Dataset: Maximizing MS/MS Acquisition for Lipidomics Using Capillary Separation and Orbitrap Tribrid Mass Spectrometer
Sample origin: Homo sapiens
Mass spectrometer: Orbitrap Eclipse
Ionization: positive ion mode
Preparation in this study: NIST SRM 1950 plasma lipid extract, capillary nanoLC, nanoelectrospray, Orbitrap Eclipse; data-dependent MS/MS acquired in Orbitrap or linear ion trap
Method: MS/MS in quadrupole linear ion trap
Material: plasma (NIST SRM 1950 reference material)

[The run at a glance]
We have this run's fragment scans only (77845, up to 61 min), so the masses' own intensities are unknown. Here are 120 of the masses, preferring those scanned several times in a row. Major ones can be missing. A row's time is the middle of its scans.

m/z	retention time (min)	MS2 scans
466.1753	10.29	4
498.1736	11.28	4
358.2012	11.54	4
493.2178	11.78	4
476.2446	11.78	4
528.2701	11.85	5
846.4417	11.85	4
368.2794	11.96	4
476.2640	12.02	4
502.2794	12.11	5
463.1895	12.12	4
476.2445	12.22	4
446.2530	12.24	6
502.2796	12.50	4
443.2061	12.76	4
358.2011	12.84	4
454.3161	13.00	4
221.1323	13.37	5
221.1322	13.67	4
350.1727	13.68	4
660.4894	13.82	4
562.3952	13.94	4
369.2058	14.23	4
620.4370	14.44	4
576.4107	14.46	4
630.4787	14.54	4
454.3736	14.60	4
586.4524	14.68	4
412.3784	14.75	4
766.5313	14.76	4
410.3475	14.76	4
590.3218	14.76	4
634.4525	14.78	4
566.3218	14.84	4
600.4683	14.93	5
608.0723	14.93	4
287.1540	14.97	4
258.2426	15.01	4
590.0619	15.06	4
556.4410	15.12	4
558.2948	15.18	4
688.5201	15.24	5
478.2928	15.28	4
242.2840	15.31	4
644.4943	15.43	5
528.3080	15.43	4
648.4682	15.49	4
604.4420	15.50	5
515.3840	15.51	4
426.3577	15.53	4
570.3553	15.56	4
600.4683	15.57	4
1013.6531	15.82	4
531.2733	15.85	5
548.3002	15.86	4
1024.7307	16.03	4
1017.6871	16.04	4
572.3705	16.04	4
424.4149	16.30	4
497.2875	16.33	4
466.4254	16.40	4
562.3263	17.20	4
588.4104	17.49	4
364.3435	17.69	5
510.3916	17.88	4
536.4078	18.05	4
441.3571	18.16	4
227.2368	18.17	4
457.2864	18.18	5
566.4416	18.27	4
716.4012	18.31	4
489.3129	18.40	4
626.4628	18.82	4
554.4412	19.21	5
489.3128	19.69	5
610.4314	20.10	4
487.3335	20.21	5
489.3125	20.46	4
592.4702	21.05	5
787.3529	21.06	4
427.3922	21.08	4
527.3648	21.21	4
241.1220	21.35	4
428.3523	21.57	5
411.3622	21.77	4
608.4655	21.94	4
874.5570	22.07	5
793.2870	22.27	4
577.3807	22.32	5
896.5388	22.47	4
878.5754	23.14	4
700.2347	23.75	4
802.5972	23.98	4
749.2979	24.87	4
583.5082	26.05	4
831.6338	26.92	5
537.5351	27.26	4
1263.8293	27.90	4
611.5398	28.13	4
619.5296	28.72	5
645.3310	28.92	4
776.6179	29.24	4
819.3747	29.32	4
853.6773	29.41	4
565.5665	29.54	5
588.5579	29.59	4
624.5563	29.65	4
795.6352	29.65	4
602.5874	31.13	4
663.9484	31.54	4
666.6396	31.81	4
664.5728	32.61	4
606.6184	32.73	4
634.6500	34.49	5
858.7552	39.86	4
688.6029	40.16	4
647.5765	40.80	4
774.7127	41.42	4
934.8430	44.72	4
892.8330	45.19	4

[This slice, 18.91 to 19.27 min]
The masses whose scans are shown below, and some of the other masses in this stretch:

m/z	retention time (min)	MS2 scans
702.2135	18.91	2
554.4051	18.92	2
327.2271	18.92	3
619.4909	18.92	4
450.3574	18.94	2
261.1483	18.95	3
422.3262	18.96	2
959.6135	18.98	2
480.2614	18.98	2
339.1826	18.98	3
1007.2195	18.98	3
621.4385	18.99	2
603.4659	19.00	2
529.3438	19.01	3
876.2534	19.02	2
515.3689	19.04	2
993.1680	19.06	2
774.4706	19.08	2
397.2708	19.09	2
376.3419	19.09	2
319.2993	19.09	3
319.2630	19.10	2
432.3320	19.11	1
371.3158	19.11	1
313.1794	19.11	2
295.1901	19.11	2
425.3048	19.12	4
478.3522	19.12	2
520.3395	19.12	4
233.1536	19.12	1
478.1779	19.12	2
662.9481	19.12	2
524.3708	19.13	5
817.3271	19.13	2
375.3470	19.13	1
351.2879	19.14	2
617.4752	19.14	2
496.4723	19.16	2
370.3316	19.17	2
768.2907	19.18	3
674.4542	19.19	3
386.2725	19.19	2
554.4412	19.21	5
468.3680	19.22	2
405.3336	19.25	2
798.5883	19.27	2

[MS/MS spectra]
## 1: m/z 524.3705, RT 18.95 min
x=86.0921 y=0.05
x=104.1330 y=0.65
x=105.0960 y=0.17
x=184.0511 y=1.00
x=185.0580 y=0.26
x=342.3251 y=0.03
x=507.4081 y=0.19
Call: Ion formula probably C26H55NO7P+.

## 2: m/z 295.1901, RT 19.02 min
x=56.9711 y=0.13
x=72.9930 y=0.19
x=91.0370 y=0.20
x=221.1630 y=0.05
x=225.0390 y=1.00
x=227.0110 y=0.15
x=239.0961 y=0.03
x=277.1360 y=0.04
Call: Reads as siloxane background ion. This scan alone may not settle the call.

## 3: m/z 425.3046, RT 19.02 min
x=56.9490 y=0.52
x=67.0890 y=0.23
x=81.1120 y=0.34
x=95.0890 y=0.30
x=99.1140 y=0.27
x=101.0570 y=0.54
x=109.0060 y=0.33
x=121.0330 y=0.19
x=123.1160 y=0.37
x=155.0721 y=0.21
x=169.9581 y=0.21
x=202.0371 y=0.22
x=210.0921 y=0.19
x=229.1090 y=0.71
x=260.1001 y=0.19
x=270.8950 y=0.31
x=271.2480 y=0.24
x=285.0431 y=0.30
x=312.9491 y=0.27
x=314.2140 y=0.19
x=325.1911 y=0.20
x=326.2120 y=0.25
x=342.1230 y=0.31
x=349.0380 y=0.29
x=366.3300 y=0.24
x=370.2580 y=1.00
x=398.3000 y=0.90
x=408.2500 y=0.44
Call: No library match. Formula: undetermined.

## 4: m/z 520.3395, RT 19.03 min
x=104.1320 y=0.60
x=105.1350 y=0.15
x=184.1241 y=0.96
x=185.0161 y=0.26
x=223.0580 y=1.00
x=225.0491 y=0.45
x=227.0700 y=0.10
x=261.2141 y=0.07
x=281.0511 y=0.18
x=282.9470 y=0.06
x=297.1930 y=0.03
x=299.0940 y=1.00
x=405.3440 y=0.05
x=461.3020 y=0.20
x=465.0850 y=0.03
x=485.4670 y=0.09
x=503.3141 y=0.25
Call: Ion formula C26H51NO7P+; adduct and structure open. This scan alone may not settle the call.

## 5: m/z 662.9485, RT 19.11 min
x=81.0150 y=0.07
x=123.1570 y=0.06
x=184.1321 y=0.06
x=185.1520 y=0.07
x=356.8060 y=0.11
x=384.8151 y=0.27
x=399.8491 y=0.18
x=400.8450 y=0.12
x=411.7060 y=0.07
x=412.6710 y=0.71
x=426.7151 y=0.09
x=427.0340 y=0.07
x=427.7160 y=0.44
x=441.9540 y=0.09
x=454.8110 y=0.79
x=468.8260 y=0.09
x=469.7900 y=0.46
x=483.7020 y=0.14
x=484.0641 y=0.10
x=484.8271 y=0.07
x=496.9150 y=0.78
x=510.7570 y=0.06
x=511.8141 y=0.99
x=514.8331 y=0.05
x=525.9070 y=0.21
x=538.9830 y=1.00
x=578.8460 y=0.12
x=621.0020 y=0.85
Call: Reads as inorganic or metal-containing ion.

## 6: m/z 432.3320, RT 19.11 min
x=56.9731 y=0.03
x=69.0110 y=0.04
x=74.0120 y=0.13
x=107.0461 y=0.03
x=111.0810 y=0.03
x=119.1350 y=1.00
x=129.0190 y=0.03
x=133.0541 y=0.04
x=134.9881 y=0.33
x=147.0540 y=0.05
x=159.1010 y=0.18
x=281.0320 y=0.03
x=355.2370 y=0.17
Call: Ion formula C23H46NO6+; adduct and structure open. This scan alone may not settle the call. Some main peaks are unassigned, so the spectrum may be mixed.

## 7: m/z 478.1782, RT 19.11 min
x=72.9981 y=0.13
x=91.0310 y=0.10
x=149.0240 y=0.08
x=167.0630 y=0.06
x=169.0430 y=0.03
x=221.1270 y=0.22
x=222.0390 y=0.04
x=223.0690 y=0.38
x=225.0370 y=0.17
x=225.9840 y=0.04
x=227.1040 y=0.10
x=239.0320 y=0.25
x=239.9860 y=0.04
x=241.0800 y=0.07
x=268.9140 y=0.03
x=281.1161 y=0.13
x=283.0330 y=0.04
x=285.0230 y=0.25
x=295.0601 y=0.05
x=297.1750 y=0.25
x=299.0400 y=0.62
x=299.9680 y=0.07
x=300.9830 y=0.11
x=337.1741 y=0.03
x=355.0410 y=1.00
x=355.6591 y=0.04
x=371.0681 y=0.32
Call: Reads as siloxane background ion. This scan alone may not settle the call.

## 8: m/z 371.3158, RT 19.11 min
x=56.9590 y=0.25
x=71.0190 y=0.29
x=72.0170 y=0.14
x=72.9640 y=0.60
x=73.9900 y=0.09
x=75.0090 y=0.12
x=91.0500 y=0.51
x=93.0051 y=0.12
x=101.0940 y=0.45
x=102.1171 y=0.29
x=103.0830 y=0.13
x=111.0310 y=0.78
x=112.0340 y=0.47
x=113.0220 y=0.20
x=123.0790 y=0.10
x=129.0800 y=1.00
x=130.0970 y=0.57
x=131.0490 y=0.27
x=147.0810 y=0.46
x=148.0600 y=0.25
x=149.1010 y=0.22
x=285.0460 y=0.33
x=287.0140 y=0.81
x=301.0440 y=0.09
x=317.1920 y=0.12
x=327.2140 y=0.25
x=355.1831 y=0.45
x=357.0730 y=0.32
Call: Ion formula C22H43O4+; adduct and structure open. This scan alone may not settle the call. Some main peaks are unassigned, so the spectrum may be mixed.

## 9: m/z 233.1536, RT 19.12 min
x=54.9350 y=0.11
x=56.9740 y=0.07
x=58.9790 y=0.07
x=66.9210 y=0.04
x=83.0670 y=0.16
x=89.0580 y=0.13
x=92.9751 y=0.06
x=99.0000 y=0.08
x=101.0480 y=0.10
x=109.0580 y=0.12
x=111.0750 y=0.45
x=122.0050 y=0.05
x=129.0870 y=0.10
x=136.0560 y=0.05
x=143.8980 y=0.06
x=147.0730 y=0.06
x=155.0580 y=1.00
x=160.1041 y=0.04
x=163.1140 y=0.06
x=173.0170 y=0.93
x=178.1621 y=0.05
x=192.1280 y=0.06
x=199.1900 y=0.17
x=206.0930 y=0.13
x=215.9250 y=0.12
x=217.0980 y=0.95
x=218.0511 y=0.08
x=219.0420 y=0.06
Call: Ion formula C15H21O2+; adduct and structure open. This scan alone may not settle the call. Some main peaks are unassigned, so the spectrum may be mixed.

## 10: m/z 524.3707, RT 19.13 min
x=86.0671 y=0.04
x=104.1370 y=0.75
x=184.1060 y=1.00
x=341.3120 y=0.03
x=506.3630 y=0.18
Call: Ion formula probably C26H55NO7P+. This scan alone may not settle the call. Some main peaks are unassigned, so the spectrum may be mixed.

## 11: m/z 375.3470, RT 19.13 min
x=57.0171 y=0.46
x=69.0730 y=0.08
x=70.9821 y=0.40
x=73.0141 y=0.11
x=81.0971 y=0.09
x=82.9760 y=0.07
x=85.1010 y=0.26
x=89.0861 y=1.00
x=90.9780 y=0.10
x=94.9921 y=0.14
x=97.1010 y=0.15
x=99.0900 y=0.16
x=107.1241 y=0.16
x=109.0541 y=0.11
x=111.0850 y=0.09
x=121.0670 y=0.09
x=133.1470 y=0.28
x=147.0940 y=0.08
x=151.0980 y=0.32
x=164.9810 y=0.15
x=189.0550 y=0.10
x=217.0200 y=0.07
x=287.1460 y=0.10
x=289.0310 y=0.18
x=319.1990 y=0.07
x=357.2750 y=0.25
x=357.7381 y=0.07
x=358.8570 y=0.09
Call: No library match. Formula: undetermined.

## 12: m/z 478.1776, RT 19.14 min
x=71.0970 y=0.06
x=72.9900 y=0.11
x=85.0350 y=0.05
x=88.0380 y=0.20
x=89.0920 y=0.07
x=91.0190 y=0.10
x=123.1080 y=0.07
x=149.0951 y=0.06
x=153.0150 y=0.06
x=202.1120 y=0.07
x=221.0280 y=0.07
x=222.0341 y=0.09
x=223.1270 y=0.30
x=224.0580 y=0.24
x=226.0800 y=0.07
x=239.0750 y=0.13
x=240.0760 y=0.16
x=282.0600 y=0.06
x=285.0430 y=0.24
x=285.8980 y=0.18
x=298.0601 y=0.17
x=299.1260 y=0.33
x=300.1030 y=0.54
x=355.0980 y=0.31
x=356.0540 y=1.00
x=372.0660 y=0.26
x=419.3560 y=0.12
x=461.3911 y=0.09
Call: Reads as siloxane background ion. This scan alone may not settle the call.

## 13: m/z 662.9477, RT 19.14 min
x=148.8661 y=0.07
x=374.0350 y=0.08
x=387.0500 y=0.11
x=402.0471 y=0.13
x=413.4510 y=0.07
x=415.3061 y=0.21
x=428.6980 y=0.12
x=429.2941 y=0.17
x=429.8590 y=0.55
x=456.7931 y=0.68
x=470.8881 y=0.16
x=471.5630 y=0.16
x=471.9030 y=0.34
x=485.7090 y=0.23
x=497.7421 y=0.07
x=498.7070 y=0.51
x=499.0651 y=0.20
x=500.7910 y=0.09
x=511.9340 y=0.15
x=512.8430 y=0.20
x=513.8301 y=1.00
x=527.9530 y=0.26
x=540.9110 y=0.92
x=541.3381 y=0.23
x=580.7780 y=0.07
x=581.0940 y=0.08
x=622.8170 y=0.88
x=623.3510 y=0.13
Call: Reads as inorganic or metal-containing ion.

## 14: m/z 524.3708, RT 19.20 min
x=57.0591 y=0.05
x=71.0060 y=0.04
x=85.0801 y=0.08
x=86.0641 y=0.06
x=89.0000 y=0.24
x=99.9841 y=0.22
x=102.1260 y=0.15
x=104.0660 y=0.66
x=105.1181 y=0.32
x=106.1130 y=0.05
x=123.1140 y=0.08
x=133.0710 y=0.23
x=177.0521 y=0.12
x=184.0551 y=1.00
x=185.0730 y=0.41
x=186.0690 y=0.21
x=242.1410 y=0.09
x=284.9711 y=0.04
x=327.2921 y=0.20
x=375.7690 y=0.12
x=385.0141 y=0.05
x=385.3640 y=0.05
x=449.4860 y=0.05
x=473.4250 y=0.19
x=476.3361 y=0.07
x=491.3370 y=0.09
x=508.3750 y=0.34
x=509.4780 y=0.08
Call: Ion formula probably C26H55NO7P+. This scan alone may not settle the call. Some main peaks are unassigned, so the spectrum may be mixed.

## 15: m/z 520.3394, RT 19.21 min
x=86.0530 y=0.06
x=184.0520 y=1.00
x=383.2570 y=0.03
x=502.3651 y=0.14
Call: Ion C26H51NO7P+, likely [M+H]+ of C26H50NO7P; structure open. This scan alone may not settle the call.

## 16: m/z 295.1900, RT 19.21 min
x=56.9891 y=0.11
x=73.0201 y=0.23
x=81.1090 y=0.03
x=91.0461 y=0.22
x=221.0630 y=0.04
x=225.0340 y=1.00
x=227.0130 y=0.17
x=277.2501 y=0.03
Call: Reads as siloxane background ion. This scan alone may not settle the call.

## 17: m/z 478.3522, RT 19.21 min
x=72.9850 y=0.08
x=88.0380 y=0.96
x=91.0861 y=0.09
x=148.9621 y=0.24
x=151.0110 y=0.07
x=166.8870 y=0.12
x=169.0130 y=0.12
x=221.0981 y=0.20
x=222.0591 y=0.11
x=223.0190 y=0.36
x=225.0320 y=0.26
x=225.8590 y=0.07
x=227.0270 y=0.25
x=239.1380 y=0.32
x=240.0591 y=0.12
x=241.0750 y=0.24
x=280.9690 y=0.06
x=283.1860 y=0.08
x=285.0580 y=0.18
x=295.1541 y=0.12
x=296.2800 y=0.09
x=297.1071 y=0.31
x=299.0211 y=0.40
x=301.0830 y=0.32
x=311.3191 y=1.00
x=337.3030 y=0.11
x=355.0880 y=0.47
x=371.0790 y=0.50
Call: Ion formula probably C28H48NO5+.

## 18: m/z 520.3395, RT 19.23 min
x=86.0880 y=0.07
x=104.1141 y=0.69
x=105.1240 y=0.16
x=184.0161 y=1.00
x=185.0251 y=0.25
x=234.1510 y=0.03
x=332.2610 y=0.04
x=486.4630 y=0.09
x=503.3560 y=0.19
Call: Ion formula C26H51NO7P+; adduct and structure open. This scan alone may not settle the call.

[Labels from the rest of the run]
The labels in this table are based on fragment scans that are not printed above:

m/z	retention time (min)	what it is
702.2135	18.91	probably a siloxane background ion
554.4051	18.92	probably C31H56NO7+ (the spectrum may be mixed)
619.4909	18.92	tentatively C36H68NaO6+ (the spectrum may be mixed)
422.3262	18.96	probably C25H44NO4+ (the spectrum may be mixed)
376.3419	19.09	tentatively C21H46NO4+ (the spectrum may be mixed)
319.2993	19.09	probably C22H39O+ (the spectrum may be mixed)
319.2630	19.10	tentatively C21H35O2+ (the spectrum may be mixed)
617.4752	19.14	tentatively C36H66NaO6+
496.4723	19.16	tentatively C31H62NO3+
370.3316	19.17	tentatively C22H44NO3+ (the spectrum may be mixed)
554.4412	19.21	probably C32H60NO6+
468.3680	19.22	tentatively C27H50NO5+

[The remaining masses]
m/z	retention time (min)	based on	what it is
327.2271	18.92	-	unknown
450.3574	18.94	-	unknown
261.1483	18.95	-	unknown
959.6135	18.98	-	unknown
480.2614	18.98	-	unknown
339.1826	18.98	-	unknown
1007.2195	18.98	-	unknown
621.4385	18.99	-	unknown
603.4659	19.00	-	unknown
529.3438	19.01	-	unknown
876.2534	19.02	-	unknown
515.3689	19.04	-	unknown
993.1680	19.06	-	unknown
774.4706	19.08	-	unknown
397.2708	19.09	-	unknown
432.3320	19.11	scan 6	probably C23H46NO6+ (the spectrum may be mixed)
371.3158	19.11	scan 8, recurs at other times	probably C22H43O4+ (the spectrum may be mixed) (perhaps background, or a peak's tail)
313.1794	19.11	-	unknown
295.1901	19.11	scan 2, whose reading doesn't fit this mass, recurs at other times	unknown (perhaps background, or a peak's tail)
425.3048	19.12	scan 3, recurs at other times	unknown (perhaps background, or a peak's tail)
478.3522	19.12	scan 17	tentatively C28H48NO5+
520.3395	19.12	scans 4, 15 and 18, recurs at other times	probably C26H50NO7P [M+H]+ (perhaps background, or a peak's tail)
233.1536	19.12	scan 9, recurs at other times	probably C15H21O2+ (the spectrum may be mixed) (perhaps background, or a peak's tail)
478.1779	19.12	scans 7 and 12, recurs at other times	probably a siloxane background ion (perhaps background, or a peak's tail)
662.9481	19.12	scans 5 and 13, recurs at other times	probably an inorganic or metal-containing ion (perhaps background, or a peak's tail)
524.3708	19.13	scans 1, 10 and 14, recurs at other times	tentatively C26H55NO7P+ (perhaps background, or a peak's tail)
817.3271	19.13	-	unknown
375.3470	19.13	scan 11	unknown
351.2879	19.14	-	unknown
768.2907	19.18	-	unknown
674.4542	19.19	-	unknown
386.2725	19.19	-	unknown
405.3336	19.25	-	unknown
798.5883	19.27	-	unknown